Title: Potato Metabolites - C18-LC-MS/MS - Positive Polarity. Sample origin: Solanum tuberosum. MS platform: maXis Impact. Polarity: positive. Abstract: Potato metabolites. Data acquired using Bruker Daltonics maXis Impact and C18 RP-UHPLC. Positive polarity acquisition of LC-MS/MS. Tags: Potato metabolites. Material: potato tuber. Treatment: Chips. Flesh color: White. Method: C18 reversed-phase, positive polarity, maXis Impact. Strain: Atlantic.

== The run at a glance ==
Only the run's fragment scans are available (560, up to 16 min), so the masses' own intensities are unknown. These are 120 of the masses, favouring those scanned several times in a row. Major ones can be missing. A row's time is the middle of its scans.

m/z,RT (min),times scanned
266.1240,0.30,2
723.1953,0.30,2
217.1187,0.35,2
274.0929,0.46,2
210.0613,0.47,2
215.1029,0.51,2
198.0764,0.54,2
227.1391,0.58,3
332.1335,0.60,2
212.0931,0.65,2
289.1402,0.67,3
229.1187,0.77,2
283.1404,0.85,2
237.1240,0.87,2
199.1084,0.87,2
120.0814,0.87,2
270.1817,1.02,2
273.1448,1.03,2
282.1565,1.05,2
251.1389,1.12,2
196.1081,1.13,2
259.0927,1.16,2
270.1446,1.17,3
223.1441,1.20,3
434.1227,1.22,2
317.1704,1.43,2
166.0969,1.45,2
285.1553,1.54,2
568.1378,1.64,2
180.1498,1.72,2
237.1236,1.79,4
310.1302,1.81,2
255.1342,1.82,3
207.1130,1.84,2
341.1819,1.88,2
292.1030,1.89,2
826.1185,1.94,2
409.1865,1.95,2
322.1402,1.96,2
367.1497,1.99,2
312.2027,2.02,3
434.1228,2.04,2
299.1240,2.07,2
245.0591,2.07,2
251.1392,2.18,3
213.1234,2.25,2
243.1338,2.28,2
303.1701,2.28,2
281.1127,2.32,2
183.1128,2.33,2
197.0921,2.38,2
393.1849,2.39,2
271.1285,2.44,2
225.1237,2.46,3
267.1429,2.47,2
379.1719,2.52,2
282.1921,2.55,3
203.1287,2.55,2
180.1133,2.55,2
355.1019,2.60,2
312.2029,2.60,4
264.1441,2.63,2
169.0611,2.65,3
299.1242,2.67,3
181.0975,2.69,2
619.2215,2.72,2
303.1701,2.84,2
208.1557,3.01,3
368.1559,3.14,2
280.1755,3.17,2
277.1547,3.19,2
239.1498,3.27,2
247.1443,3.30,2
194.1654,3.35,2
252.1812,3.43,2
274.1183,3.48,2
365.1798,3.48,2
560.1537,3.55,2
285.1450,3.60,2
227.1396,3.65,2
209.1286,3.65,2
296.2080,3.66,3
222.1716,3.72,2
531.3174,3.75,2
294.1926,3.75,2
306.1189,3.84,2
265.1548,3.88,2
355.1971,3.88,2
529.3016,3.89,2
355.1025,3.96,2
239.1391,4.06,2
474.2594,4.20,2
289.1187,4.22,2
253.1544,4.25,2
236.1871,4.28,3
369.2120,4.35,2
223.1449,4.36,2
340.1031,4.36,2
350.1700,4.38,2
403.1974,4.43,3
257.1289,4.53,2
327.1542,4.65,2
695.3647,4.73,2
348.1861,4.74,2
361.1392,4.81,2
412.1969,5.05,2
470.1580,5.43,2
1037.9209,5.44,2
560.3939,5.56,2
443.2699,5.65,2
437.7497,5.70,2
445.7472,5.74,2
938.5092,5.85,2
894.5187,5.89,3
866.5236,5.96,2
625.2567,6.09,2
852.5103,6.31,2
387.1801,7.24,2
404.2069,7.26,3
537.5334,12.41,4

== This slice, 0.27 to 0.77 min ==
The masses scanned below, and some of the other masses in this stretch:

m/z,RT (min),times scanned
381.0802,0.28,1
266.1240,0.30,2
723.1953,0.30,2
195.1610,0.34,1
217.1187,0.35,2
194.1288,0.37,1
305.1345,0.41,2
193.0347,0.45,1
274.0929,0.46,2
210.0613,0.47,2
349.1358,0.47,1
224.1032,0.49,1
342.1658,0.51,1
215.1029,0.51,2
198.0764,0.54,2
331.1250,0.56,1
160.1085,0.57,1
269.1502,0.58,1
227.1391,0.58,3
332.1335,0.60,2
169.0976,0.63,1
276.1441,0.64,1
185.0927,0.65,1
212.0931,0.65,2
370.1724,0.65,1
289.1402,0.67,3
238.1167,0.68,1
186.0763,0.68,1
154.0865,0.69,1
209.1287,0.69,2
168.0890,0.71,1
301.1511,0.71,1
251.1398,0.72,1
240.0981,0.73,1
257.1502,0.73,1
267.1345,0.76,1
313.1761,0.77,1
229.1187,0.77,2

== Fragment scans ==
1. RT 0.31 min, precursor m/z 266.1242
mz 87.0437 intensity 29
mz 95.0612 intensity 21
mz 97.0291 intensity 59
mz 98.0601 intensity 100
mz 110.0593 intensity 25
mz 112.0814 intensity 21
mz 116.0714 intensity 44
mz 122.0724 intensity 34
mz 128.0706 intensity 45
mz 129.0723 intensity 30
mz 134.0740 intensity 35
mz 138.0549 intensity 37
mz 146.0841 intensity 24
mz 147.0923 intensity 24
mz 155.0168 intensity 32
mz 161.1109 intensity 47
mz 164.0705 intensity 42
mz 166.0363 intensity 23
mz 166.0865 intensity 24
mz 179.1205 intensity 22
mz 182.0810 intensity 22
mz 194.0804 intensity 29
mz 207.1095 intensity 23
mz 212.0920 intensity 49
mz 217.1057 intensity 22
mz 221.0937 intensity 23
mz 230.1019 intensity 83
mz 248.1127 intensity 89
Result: Ion formula probably C10H20NO7+.
Peak assignments:
248.1127 C10H18NO6+ (loss of H2O)
230.1019 C10H16NO5+ (loss of 2 H2O)
212.0920 C10H14NO4+ (loss of 3 H2O)
194.0804 C10H12NO3+
182.0810 C9H12NO3+
166.0865 C9H12NO2+
164.0705 C9H10NO2+
138.0549 C7H8NO2+
128.0706 C6H10NO2+
122.0724 C8H10O+•
116.0714 C5H10NO2+
110.0593 C6H8NO+
98.0601 C5H8NO+
97.0291 C5H5O2+
87.0437 C4H7O2+

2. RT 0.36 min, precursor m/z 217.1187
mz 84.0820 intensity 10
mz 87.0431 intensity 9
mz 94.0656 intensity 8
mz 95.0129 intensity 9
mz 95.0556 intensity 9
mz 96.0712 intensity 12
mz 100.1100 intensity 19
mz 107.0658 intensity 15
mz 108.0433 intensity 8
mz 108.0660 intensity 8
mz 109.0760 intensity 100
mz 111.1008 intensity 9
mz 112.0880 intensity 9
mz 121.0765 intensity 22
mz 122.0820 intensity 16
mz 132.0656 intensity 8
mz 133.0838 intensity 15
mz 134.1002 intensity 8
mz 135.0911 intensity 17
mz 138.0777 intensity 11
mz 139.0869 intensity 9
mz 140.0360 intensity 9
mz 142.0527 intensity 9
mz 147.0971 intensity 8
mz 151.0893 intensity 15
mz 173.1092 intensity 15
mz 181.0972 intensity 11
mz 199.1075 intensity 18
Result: Likely formula C9H16N2O4 ([M+H]+, ion C9H17N2O4+).
Peak assignments:
199.1075 C9H15N2O3+ (loss of H2O)
181.0972 C9H13N2O2+ (loss of 2 H2O)
139.0869 C7H11N2O+ (loss of C2H6O3)
138.0777 C7H10N2O+•
135.0911 C8H11N2+
132.0656 C5H10NO3+ (loss of C4H7NO)
122.0820 C4H12NO3+ (loss of C5H5NO)
121.0765 C7H9N2+
109.0760 C6H9N2+
108.0660 C3H10NO3+
108.0433 C6H6NO+
95.0129 C5H3O2+
94.0656 C6H8N+
87.0431 C4H7O2+

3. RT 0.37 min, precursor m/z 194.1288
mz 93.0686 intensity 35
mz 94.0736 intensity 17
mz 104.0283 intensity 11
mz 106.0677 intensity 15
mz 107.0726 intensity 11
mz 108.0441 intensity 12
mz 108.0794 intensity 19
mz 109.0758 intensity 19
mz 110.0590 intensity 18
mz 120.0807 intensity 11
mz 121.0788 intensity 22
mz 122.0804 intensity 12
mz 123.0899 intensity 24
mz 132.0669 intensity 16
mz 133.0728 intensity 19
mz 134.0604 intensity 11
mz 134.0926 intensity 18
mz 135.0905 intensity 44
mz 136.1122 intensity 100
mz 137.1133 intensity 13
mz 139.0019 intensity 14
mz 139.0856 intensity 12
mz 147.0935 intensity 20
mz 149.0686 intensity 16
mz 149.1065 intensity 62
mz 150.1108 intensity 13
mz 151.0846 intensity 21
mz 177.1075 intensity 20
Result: Likely formula C10H15N3O ([M+H]+, ion C10H16N3O+).
Chance of each structure for C10H15N3O [M+H]+:
Sabcomeline, CON=C(C#N)C1CN2CCC1CC2, p=0.46
[(Z)-(4-methylspiro[2.5]oct-4-en-8-ylidene)amino]urea, CC1=CCCC(=NNC(N)=O)C12CC2, p=0.04
none of these, p=0.50
Peak assignments:
149.1065 C9H13N2+ (loss of CH3NO)
139.0856 C7H11N2O+ (loss of C3H5N)
136.1122 C9H14N+ (loss of CH2N2O)
135.0905 C8H11N2+ (loss of C2H5NO)
134.0604 C8H8NO+ (loss of C2H8N2)
132.0669 C8H8N2+•
120.0807 C8H10N+ (loss of C2H6N2O)
110.0590 C6H8NO+ (loss of C4H8N2)
109.0758 C6H9N2+ (loss of C4H7NO)
108.0441 C6H6NO+ (loss of C4H10N2)
107.0726 C7H9N+•
93.0686 C7H9+

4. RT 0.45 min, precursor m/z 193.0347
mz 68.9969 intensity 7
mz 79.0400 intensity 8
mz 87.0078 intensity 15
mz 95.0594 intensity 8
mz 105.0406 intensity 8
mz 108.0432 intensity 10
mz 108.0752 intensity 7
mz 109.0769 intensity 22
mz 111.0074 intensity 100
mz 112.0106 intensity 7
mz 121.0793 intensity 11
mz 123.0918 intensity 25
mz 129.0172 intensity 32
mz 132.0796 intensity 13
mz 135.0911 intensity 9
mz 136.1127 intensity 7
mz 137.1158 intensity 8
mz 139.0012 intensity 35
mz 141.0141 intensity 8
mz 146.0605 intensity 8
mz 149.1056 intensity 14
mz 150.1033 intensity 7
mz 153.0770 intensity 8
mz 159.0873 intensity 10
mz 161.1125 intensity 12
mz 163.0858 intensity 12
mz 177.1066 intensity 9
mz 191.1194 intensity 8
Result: [M+H]+ of C6H8O7; best candidate, uncertain: Citric acid, O=C(O)CC(O)(CC(=O)O)C(=O)O.
Chance of each structure for C6H8O7 [M+H]+:
Citric acid, O=C(O)CC(O)(CC(=O)O)C(=O)O, p=0.62
none of these, p=0.38
Peak assignments:
129.0172 C5H5O4+ (loss of CH2O2 + H2O)
111.0074 C5H3O3+
87.0078 C3H3O3+
79.0400 C2H7O3+
68.9969 C3HO2+

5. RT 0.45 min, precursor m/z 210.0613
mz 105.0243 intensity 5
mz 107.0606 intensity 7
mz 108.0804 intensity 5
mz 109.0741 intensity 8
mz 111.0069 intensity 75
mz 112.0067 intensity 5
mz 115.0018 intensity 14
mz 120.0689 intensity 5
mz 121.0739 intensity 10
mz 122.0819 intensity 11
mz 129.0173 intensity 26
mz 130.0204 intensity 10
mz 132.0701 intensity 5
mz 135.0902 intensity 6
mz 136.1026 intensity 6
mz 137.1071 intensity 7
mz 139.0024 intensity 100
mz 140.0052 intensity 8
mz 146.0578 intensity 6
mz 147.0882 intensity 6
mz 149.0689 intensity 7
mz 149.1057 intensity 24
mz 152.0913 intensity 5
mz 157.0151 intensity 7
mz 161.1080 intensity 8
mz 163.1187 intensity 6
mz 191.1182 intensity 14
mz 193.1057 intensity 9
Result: Comes out with scan 4, and together they fit one molecule, C6H8O7, as [M+H]+ there and [M+NH4]+ here. Likely Citric acid, O=C(O)CC(O)(CC(=O)O)C(=O)O (C6H8O7, [M+NH4]+).
Chance of each structure for C6H8O7 [M+NH4]+:
Citric acid, O=C(O)CC(O)(CC(=O)O)C(=O)O, p=0.72
2-(dioxiran-3-ylmethyl)-2-hydroxybutanedioic acid, O=C(O)CC(O)(CC1OO1)C(=O)O, p=0.04
2-[(3R)-3,5,5-trihydroxy-2-oxooxolan-3-yl]acetic acid, O=C(O)CC1(O)CC(O)(O)OC1=O, p=0.03
2-(1-hydroperoxyethenyl)-2-hydroxybutanedioic acid, C=C(OO)C(O)(CC(=O)O)C(=O)O, p=0.03
none of these, p=0.18
Peak assignments:
129.0173 C5H5O4+
115.0018 C4H3O4+
111.0069 C5H3O3+

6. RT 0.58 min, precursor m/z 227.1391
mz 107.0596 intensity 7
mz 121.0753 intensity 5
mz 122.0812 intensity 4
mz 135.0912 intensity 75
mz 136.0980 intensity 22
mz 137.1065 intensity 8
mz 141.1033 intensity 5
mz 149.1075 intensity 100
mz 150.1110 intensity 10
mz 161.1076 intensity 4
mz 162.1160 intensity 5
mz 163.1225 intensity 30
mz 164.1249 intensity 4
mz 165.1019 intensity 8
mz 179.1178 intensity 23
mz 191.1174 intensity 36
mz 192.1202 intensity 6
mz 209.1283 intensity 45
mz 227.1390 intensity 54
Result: Likely formula C11H18N2O3 ([M+H]+, ion C11H19N2O3+).
Peak assignments:
227.1390 C11H19N2O3+ precursor
209.1283 C11H17N2O2+ (loss of H2O)
191.1174 C11H15N2O+ (loss of 2 H2O)
179.1178 C10H15N2O+ (loss of CH4O2)
165.1019 C9H13N2O+ (loss of C2H6O2)
163.1225 C10H15N2+ (loss of CH2O2 + H2O)
161.1076 C10H13N2+
149.1075 C9H13N2+ (loss of C2H6O3)
141.1033 C7H13N2O+ (loss of C4H6O2)
137.1065 C8H13N2+ (loss of C3H6O3)
135.0912 C8H11N2+ (loss of C3H8O3)
122.0812 C4H12NO3+
121.0753 C7H9N2+
107.0596 C6H7N2+

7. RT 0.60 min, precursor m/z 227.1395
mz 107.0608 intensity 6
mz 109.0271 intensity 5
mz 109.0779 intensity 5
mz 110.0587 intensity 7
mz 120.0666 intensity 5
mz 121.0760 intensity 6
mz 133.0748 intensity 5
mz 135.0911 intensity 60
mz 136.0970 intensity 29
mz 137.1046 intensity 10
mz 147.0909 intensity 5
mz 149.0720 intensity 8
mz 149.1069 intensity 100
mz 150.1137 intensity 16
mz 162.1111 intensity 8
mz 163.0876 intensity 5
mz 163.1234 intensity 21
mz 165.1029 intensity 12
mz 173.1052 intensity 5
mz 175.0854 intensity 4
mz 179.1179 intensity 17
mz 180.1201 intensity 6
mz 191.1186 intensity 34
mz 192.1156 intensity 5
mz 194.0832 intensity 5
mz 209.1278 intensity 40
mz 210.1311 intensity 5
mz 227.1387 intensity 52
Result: Likely formula C11H18N2O3 ([M+H]+, ion C11H19N2O3+).
Peak assignments:
227.1387 C11H19N2O3+ precursor
209.1278 C11H17N2O2+ (loss of H2O)
191.1186 C11H15N2O+ (loss of 2 H2O)
179.1179 C10H15N2O+ (loss of CH4O2)
175.0854 C10H11N2O+
165.1029 C9H13N2O+ (loss of C2H6O2)
163.1234 C10H15N2+ (loss of CH2O2 + H2O)
163.0876 C9H11N2O+
162.1111 C7H16NO3+ (loss of C4H3N)
149.1069 C9H13N2+ (loss of C2H6O3)
149.0720 C8H9N2O+
147.0909 C9H11N2+
135.0911 C8H11N2+ (loss of C3H8O3)
133.0748 C8H9N2+
121.0760 C7H9N2+
120.0666 C4H10NO3+
110.0587 C6H8NO+
109.0271 C6H5O2+
107.0608 C6H7N2+

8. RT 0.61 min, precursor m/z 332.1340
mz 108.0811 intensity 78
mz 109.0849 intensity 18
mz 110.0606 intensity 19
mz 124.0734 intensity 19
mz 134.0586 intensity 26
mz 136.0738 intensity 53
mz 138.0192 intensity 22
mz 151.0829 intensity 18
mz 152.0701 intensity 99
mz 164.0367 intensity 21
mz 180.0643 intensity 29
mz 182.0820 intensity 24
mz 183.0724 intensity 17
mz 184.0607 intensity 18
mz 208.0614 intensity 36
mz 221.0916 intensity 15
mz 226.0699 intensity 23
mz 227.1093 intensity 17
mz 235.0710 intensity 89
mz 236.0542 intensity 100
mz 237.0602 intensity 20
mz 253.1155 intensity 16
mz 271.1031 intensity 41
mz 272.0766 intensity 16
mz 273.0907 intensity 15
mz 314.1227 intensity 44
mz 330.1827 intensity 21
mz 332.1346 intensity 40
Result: Likely formula C14H21NO8 ([M+H]+, ion C14H22NO8+).
Chance of each structure for C14H21NO8 [M+H]+:
Cc1ncc(COCC2OC(O)C(O)C(O)C2O)c(CO)c1O, p=0.07
Pyridoxine + O-Hex, Cc1ncc(COC2OC(CO)C(O)C(O)C2O)c(CO)c1O, p=0.04
none of these, p=0.89
Peak assignments:
332.1346 C14H22NO8+ precursor
314.1227 C14H20NO7+ (loss of H2O)
272.0766 C11H14NO7+ (loss of C3H8O)
271.1031 C12H17NO6+•
236.0542 C11H10NO5+
226.0699 C10H12NO5+
184.0607 C8H10NO4+
182.0820 C9H12NO3+
180.0643 C9H10NO3+
152.0701 C8H10NO2+
138.0192 C6H4NO3+
110.0606 C6H8NO+
108.0811 C7H10N+

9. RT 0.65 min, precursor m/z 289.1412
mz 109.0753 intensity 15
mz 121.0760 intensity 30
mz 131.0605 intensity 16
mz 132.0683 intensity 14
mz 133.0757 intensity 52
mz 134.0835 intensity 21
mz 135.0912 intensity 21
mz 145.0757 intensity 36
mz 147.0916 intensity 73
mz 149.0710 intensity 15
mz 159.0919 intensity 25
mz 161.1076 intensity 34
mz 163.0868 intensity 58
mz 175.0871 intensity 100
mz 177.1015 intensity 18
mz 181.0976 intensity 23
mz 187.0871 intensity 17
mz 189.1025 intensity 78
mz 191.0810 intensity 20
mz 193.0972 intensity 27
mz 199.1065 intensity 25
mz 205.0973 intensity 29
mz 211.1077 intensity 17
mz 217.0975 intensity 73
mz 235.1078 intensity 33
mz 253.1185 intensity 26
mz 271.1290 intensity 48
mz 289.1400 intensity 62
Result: Likely formula C12H20N2O6 ([M+H]+, ion C12H21N2O6+). Class: Diazines.
Chance of each structure for C12H20N2O6 [M+H]+:
4-[6-(2,3,4-trihydroxybutyl)pyrazin-2-yl]butane-1,2,3-triol, OCC(O)C(O)Cc1cncc(CC(O)C(O)CO)n1, p=0.09
4-[5-(2,3,4-trihydroxybutyl)pyrazin-2-yl]butane-1,2,3-triol, OCC(O)C(O)Cc1cnc(CC(O)C(O)CO)cn1 (in silico), p=0.06
none of these, p=0.85
Peak assignments:
289.1400 C12H21N2O6+ precursor
271.1290 C12H19N2O5+ (loss of H2O)
253.1185 C12H17N2O4+ (loss of 2 H2O)
235.1078 C12H15N2O3+ (loss of 3 H2O)
217.0975 C12H13N2O2+
211.1077 C10H15N2O3+ (loss of C2H6O3)
205.0973 C11H13N2O2+
199.1065 C9H15N2O3+ (loss of C3H6O3)
193.0972 C10H13N2O2+
191.0810 C10H11N2O2+
189.1025 C11H13N2O+
187.0871 C11H11N2O+
181.0976 C9H13N2O2+
177.1015 C10H13N2O+
175.0871 C10H11N2O+
163.0868 C9H11N2O+
161.1076 C10H13N2+
159.0919 C10H11N2+
149.0710 C8H9N2O+
147.0916 C9H11N2+
145.0757 C9H9N2+
135.0912 C8H11N2+
134.0835 C8H10N2+•
133.0757 C8H9N2+
132.0683 C8H8N2+•
131.0605 C8H7N2+
121.0760 C7H9N2+
109.0753 C6H9N2+

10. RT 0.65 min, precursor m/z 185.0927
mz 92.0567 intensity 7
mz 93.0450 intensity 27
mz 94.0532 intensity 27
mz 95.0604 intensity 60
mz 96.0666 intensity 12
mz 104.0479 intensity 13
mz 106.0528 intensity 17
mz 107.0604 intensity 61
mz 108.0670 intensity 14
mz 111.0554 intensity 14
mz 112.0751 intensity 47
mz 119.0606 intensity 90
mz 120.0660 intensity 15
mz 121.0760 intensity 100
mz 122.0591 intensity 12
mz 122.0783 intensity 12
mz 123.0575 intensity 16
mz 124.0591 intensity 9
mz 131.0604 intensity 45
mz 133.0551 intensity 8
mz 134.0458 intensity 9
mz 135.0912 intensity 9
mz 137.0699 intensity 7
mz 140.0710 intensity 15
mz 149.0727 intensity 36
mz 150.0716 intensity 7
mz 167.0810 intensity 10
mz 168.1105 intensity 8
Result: Likely formula C8H12N2O3 ([M+H]+, ion C8H13N2O3+).
Chance of each structure for C8H12N2O3 [M+H]+:
4-pyrazin-2-ylbutane-1,2,3-triol, OCC(O)C(O)Cc1cnccn1, p=0.49
3-[3-(hydroxymethyl)pyrazin-2-yl]propane-1,2-diol, OCc1nccnc1CC(O)CO, p=0.04
none of these, p=0.47
Peak assignments:
167.0810 C8H11N2O2+ (loss of H2O)
140.0710 C7H10NO2+ (loss of CH3NO)
137.0699 C7H9N2O+ (loss of CH4O2)
131.0604 C8H7N2+ (loss of 3 H2O)
122.0591 C7H8NO+ (loss of CH5NO2)
121.0760 C7H9N2+ (loss of CH2O2 + H2O)
119.0606 C7H7N2+
112.0751 C6H10NO+ (loss of C2H3NO2)
111.0554 C5H7N2O+ (loss of C3H6O2)
108.0670 C6H8N2+•
107.0604 C6H7N2+ (loss of C2H6O3)
106.0528 C6H6N2+•
95.0604 C5H7N2+ (loss of C3H6O3)
94.0532 C5H6N2+•
93.0450 C5H5N2+ (loss of C3H8O3)

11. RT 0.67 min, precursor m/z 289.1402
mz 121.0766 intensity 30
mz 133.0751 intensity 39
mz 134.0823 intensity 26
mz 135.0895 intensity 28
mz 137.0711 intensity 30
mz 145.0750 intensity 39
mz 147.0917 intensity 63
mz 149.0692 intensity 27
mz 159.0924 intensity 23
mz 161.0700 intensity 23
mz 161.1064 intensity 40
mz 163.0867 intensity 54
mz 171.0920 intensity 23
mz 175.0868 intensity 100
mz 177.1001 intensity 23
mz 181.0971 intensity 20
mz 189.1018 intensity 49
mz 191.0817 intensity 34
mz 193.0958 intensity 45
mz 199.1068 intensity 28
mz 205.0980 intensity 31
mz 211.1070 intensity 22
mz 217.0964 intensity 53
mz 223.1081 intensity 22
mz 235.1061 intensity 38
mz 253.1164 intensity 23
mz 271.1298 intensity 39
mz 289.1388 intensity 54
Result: Likely formula C12H20N2O6 ([M+H]+, ion C12H21N2O6+).
Chance of each structure for C12H20N2O6 [M+H]+:
4-[6-(2,3,4-trihydroxybutyl)pyrazin-2-yl]butane-1,2,3-triol, OCC(O)C(O)Cc1cncc(CC(O)C(O)CO)n1, p=0.09
4-[5-(2,3,4-trihydroxybutyl)pyrazin-2-yl]butane-1,2,3-triol, OCC(O)C(O)Cc1cnc(CC(O)C(O)CO)cn1 (in silico), p=0.06
none of these, p=0.85
Peak assignments:
289.1388 C12H21N2O6+ precursor
271.1298 C12H19N2O5+ (loss of H2O)
253.1164 C12H17N2O4+ (loss of 2 H2O)
235.1061 C12H15N2O3+ (loss of 3 H2O)
223.1081 C11H15N2O3+
217.0964 C12H13N2O2+
211.1070 C10H15N2O3+ (loss of C2H6O3)
205.0980 C11H13N2O2+
199.1068 C9H15N2O3+ (loss of C3H6O3)
193.0958 C10H13N2O2+
191.0817 C10H11N2O2+
189.1018 C11H13N2O+
181.0971 C9H13N2O2+
175.0868 C10H11N2O+
171.0920 C11H11N2+
163.0867 C9H11N2O+
161.1064 C10H13N2+
161.0700 C9H9N2O+
159.0924 C10H11N2+
147.0917 C9H11N2+
145.0750 C9H9N2+
137.0711 C7H9N2O+
134.0823 C5H12NO3+
133.0751 C8H9N2+
121.0766 C7H9N2+

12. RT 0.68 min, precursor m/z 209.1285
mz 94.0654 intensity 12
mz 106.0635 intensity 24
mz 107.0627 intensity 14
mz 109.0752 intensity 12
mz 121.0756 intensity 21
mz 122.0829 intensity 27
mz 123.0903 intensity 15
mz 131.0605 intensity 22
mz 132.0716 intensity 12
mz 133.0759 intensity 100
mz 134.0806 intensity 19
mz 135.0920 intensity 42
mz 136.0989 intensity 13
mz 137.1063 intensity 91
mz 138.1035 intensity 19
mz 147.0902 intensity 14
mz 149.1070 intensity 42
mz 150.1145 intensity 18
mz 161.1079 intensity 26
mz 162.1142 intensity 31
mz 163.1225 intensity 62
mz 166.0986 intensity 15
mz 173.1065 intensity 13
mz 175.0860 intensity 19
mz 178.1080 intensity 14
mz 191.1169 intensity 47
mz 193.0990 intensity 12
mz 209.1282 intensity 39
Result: The ion is C11H17N2O2+.
Peak assignments:
209.1282 C11H17N2O2+ precursor
191.1169 C11H15N2O+ (loss of H2O)
175.0860 C10H11N2O+
173.1065 C11H13N2+ (loss of 2 H2O)
166.0986 C10H14O2+•
163.1225 C10H15N2+ (loss of CH2O2)
162.1142 C10H14N2+•
161.1079 C10H13N2+ (loss of CH4O2)
150.1145 C9H14N2+•
149.1070 C9H13N2+ (loss of C2H4O2)
137.1063 C8H13N2+ (loss of C3H4O2)
136.0989 C8H12N2+•
135.0920 C8H11N2+ (loss of C3H6O2)
133.0759 C8H9N2+ (loss of C3H8O2)
131.0605 C8H7N2+
122.0829 C7H10N2+•
121.0756 C7H9N2+ (loss of C4H8O2)
109.0752 C6H9N2+
94.0654 C6H8N+

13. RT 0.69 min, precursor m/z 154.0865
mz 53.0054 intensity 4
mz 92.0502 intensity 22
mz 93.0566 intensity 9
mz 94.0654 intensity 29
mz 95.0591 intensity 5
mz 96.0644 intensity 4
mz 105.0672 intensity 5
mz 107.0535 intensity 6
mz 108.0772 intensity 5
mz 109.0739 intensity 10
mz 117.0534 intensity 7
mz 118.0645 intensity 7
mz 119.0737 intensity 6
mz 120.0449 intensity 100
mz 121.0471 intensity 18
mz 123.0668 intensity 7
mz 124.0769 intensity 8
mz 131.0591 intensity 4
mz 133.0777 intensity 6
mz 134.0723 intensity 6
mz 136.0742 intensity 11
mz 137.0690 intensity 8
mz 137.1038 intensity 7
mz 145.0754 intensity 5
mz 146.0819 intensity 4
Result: Likely formula C8H11NO2 ([M+H]+, ion C8H12NO2+). Class: Pyridines and derivatives.
Chance of each structure for C8H11NO2 [M+H]+:
4-Deoxypyridoxine, Cc1ncc(CO)c(C)c1O, p=0.46
none of these, p=0.54
Peak assignments:
124.0769 C7H10NO+ (loss of CH2O)
120.0449 C7H6NO+
118.0645 C8H8N+ (loss of 2 H2O)
94.0654 C6H8N+ (loss of C2H4O2)
92.0502 C6H6N+ (loss of C2H6O2)

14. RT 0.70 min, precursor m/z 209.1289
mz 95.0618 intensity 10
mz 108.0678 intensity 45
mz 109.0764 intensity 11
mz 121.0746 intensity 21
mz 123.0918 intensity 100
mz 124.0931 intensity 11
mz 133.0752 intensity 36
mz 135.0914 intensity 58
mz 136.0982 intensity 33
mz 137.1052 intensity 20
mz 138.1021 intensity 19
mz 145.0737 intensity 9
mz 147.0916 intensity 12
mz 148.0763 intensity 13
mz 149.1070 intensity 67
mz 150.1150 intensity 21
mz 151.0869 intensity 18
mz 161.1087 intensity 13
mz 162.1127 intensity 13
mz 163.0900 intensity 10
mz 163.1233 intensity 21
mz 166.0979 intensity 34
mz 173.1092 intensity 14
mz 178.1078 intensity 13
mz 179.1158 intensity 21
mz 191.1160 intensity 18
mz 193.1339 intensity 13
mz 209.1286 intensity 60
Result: The ion is C11H17N2O2+.
Peak assignments:
209.1286 C11H17N2O2+ precursor
166.0979 C10H14O2+•
163.1233 C10H15N2+ (loss of CH2O2)
151.0869 C8H11N2O+ (loss of C3H6O)
150.1150 C9H14N2+•
149.1070 C9H13N2+ (loss of C2H4O2)
148.0763 C9H10NO+ (loss of C2H7NO)
147.0916 C9H11N2+ (loss of C2H6O2)
136.0982 C8H12N2+•
135.0914 C8H11N2+ (loss of C3H6O2)
133.0752 C8H9N2+ (loss of C3H8O2)
123.0918 C7H11N2+ (loss of C4H6O2)
109.0764 C6H9N2+
108.0678 C6H8N2+•

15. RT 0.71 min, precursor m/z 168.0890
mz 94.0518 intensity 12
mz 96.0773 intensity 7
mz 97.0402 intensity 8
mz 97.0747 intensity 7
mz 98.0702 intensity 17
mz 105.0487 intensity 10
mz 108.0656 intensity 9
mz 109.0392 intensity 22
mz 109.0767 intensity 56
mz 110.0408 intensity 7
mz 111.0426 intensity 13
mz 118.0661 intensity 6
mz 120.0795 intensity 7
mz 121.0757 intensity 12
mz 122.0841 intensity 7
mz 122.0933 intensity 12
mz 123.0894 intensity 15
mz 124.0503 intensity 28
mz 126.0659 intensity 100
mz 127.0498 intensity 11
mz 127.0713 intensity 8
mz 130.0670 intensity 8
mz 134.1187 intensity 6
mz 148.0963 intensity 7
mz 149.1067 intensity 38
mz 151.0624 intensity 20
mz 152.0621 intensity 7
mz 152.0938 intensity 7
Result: Likely formula C6H9N5O ([M+H]+, ion C6H10N5O+). A better scan would help confirm this.
Peak assignments:
151.0624 C6H7N4O+ (loss of NH3)
126.0659 C5H8N3O+ (loss of CH2N2)
124.0503 C5H6N3O+ (loss of CH4N2)
111.0426 C4H5N3O+•
109.0392 C5H5N2O+ (loss of CH5N3)
98.0702 C4H8N3+ (loss of C2H2N2O)
97.0402 C4H5N2O+ (loss of C2H5N3)
94.0518 C5H6N2+•

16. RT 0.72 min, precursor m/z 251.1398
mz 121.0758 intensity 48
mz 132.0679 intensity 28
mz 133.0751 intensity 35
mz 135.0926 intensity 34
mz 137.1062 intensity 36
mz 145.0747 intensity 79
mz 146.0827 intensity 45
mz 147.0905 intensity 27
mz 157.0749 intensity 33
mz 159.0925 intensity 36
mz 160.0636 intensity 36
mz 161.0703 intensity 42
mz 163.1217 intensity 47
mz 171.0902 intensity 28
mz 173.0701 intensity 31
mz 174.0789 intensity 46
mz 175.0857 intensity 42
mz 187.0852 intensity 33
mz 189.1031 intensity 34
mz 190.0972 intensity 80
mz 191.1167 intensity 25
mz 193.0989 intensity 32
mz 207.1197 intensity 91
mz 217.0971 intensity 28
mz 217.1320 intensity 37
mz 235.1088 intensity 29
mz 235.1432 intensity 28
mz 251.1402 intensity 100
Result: Ion formula probably C13H19N2O3+. A better scan would help confirm this.
Peak assignments:
251.1402 C13H19N2O3+ precursor
235.1088 C12H15N2O3+ (loss of CH4)
217.0971 C12H13N2O2+
191.1167 C11H15N2O+ (loss of C2H4O2)
189.1031 C11H13N2O+ (loss of C2H6O2)
187.0852 C11H11N2O+
175.0857 C10H11N2O+ (loss of C3H8O2)
174.0789 C10H10N2O+•
173.0701 C10H9N2O+
163.1217 C10H15N2+ (loss of C3H4O3)
161.0703 C9H9N2O+ (loss of C4H10O2)
160.0636 C9H8N2O+•
159.0925 C10H11N2+ (loss of C3H8O3)
157.0749 C10H9N2+
147.0905 C9H11N2+
146.0827 C9H10N2+•
145.0747 C9H9N2+
137.1062 C8H13N2+
135.0926 C8H11N2+
133.0751 C8H9N2+
132.0679 C8H8N2+•
121.0758 C7H9N2+

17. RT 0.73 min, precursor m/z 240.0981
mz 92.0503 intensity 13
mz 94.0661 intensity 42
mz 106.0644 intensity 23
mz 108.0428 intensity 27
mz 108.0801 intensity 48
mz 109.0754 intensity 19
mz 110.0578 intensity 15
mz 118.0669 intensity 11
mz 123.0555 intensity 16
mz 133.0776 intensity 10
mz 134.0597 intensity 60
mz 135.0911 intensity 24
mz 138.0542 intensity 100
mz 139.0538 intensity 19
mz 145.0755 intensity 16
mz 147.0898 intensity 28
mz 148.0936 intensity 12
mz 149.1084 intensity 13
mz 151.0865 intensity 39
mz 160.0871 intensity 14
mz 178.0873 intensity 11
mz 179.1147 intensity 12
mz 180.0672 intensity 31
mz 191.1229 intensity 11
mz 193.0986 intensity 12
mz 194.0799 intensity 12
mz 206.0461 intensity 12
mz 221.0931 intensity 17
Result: Ion formula probably C10H14N3O4+. This ion alone may not settle the call.
Peak assignments:
160.0871 C9H10N3+ (loss of CH4O4)
151.0865 C8H11N2O+ (loss of C2H3NO3)
149.1084 C9H13N2+ (loss of CHNO4)
145.0755 C9H9N2+ (loss of CH5NO4)
138.0542 C7H8NO2+
135.0911 C8H11N2+
134.0597 C8H8NO+
123.0555 C6H7N2O+
109.0754 C6H9N2+
108.0801 C7H10N+
106.0644 C7H8N+
94.0661 C6H8N+
92.0503 C6H6N+

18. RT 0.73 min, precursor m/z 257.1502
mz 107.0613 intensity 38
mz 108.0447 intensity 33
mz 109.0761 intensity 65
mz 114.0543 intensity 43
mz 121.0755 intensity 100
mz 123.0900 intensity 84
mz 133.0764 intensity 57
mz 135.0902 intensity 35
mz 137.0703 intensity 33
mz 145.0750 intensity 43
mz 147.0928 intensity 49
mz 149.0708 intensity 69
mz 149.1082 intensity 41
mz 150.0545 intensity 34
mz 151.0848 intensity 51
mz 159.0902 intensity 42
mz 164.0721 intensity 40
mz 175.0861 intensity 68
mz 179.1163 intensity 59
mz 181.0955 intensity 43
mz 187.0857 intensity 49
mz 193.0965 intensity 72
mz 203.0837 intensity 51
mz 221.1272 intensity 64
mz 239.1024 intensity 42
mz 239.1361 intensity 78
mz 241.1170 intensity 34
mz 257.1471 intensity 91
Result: By mass alone: 121.0755 C7H9N2+, 109.0761 C6H9N2+.

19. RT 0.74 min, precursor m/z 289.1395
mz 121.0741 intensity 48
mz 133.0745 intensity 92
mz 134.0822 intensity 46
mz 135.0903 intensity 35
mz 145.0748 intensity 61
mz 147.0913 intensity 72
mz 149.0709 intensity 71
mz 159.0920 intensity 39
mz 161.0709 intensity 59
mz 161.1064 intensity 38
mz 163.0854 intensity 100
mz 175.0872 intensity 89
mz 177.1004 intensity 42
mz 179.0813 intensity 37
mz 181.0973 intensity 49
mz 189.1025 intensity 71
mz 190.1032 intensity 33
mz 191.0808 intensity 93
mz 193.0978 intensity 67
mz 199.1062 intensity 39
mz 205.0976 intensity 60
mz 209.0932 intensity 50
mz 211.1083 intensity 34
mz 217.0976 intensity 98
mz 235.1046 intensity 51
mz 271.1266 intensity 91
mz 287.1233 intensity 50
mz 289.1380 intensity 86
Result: The ion is C12H21N2O6+.
Peak assignments:
289.1380 C12H21N2O6+ precursor
271.1266 C12H19N2O5+ (loss of H2O)
217.0976 C12H13N2O2+
211.1083 C10H15N2O3+ (loss of C2H6O3)
209.0932 C10H13N2O3+
205.0976 C11H13N2O2+
199.1062 C9H15N2O3+ (loss of C3H6O3)
193.0978 C10H13N2O2+
191.0808 C10H11N2O2+
189.1025 C11H13N2O+
181.0973 C9H13N2O2+
179.0813 C9H11N2O2+
175.0872 C10H11N2O+
163.0854 C9H11N2O+
161.1064 C10H13N2+
161.0709 C9H9N2O+
159.0920 C10H11N2+
149.0709 C8H9N2O+
147.0913 C9H11N2+
145.0748 C9H9N2+
134.0822 C5H12NO3+

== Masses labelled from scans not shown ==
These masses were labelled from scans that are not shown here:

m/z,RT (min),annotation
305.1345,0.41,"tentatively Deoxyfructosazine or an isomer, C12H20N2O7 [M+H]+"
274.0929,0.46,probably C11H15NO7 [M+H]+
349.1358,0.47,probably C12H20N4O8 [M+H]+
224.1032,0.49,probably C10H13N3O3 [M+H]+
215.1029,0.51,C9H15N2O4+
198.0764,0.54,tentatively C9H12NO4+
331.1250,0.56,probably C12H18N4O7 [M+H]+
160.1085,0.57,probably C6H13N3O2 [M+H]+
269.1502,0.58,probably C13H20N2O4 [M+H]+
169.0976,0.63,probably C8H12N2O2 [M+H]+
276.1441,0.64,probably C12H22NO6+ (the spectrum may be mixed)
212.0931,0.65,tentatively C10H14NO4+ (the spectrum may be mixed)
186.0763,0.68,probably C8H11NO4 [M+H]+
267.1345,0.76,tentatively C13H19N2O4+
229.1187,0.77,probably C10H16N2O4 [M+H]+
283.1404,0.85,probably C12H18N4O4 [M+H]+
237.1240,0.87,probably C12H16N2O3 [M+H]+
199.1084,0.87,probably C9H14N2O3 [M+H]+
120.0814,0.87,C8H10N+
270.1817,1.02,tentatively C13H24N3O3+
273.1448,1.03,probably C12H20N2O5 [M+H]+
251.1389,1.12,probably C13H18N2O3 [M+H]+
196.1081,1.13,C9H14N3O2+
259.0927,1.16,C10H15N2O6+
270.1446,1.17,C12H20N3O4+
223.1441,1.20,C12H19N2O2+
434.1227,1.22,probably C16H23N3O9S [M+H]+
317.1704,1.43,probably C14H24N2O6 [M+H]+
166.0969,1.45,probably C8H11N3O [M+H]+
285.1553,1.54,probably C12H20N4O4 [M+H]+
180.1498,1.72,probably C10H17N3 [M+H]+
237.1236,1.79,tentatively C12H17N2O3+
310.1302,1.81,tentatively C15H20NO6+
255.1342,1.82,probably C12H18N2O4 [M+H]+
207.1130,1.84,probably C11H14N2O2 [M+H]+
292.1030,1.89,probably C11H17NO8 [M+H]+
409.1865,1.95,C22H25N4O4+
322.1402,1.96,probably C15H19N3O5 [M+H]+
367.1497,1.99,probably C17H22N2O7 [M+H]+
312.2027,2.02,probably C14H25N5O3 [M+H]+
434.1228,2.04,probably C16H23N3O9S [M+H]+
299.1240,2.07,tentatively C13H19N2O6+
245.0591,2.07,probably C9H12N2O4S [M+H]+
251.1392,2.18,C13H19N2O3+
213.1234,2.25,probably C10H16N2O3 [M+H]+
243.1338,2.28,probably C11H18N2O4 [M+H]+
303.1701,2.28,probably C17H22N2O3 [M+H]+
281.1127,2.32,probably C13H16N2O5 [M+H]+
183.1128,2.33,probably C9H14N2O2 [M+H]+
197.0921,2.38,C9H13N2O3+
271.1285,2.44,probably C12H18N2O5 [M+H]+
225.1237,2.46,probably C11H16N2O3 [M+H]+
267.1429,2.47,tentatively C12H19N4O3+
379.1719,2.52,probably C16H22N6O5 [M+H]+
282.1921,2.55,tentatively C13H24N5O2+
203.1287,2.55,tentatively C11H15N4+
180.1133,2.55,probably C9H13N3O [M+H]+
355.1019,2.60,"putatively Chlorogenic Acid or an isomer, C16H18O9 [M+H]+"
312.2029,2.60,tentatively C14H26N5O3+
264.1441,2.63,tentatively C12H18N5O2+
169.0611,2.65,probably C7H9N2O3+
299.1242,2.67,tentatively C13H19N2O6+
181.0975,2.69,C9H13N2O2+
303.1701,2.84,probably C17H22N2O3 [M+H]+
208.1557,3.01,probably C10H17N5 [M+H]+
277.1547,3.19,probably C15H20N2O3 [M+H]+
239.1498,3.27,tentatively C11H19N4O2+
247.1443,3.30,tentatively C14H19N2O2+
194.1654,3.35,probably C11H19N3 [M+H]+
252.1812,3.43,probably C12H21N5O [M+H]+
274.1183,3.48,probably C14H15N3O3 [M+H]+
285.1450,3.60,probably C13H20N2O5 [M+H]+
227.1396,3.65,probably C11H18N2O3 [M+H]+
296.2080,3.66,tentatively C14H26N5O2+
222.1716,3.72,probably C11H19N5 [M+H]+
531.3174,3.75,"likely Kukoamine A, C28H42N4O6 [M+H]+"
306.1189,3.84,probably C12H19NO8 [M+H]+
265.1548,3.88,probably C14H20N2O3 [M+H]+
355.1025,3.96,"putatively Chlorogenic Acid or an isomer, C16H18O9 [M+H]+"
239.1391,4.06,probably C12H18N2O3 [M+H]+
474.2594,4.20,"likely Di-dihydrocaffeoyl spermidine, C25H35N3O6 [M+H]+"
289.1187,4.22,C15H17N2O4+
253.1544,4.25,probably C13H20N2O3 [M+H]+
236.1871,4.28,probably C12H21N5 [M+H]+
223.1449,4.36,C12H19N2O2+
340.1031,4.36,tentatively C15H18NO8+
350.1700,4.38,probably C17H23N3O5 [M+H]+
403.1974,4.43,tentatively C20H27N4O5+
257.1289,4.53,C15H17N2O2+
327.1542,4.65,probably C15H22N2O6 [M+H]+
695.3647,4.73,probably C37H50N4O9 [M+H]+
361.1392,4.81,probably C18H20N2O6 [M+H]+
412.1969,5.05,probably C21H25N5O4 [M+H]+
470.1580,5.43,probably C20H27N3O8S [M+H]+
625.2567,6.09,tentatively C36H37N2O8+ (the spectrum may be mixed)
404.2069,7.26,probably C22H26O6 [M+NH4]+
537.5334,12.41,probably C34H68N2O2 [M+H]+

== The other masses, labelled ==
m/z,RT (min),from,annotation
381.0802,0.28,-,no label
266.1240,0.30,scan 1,tentatively C10H20NO7+
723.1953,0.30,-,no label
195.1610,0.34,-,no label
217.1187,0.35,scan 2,probably C9H16N2O4 [M+H]+
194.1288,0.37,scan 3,probably C10H15N3O [M+H]+
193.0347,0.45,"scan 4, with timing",probably [M+H]+ of the molecule that gives 210.0613 (likely Citric acid)
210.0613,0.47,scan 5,"likely Citric acid, C6H8O7 [M+NH4]+"
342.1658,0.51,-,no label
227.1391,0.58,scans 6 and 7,probably C11H18N2O3 [M+H]+
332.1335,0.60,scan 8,probably C14H21NO8 [M+H]+
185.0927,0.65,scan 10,probably C8H12N2O3 [M+H]+
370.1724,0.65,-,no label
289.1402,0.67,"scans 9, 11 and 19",probably C12H20N2O6 [M+H]+
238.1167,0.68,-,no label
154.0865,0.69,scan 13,probably C8H11NO2 [M+H]+
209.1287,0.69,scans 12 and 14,C11H17N2O2+
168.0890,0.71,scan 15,probably C6H9N5O [M+H]+
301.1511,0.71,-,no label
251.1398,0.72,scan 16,tentatively C13H19N2O3+
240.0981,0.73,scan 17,tentatively C10H14N3O4+
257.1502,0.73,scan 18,no label
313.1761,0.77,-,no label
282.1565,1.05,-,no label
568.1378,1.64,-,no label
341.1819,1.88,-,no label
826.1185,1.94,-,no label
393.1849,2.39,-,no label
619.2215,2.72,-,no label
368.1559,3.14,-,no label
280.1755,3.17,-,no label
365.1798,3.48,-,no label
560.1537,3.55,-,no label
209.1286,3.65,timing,probably [M+H-H2O]+ of the molecule that gives 227.1396 (C11H18N2O3)
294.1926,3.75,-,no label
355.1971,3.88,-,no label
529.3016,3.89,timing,probably [2M+H]+ of the molecule that gives 265.1548 (C14H20N2O3)
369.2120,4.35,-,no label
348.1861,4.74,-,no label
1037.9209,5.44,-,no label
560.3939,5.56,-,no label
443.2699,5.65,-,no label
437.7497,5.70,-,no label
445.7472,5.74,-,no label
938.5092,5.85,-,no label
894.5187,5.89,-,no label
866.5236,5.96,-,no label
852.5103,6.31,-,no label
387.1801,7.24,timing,probably [M+H]+ of the molecule that gives 404.2069 (C22H26O6)

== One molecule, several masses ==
- At 0.47 min, 2 masses probably come from one molecule, likely Citric acid (C6H8O7): 210.0613 [M+NH4]+ and 193.0347 [M+H]+.
- At 3.65 min, 2 masses probably come from one molecule, C11H18N2O3: 227.1396 [M+H]+ and 209.1286 [M+H-H2O]+.
- At 3.88 min, 2 masses probably come from one molecule, C14H20N2O3: 265.1548 [M+H]+ and 529.3016 [2M+H]+.
- At 7.26 min, 2 masses probably come from one molecule, C22H26O6: 404.2069 [M+NH4]+ and 387.1801 [M+H]+.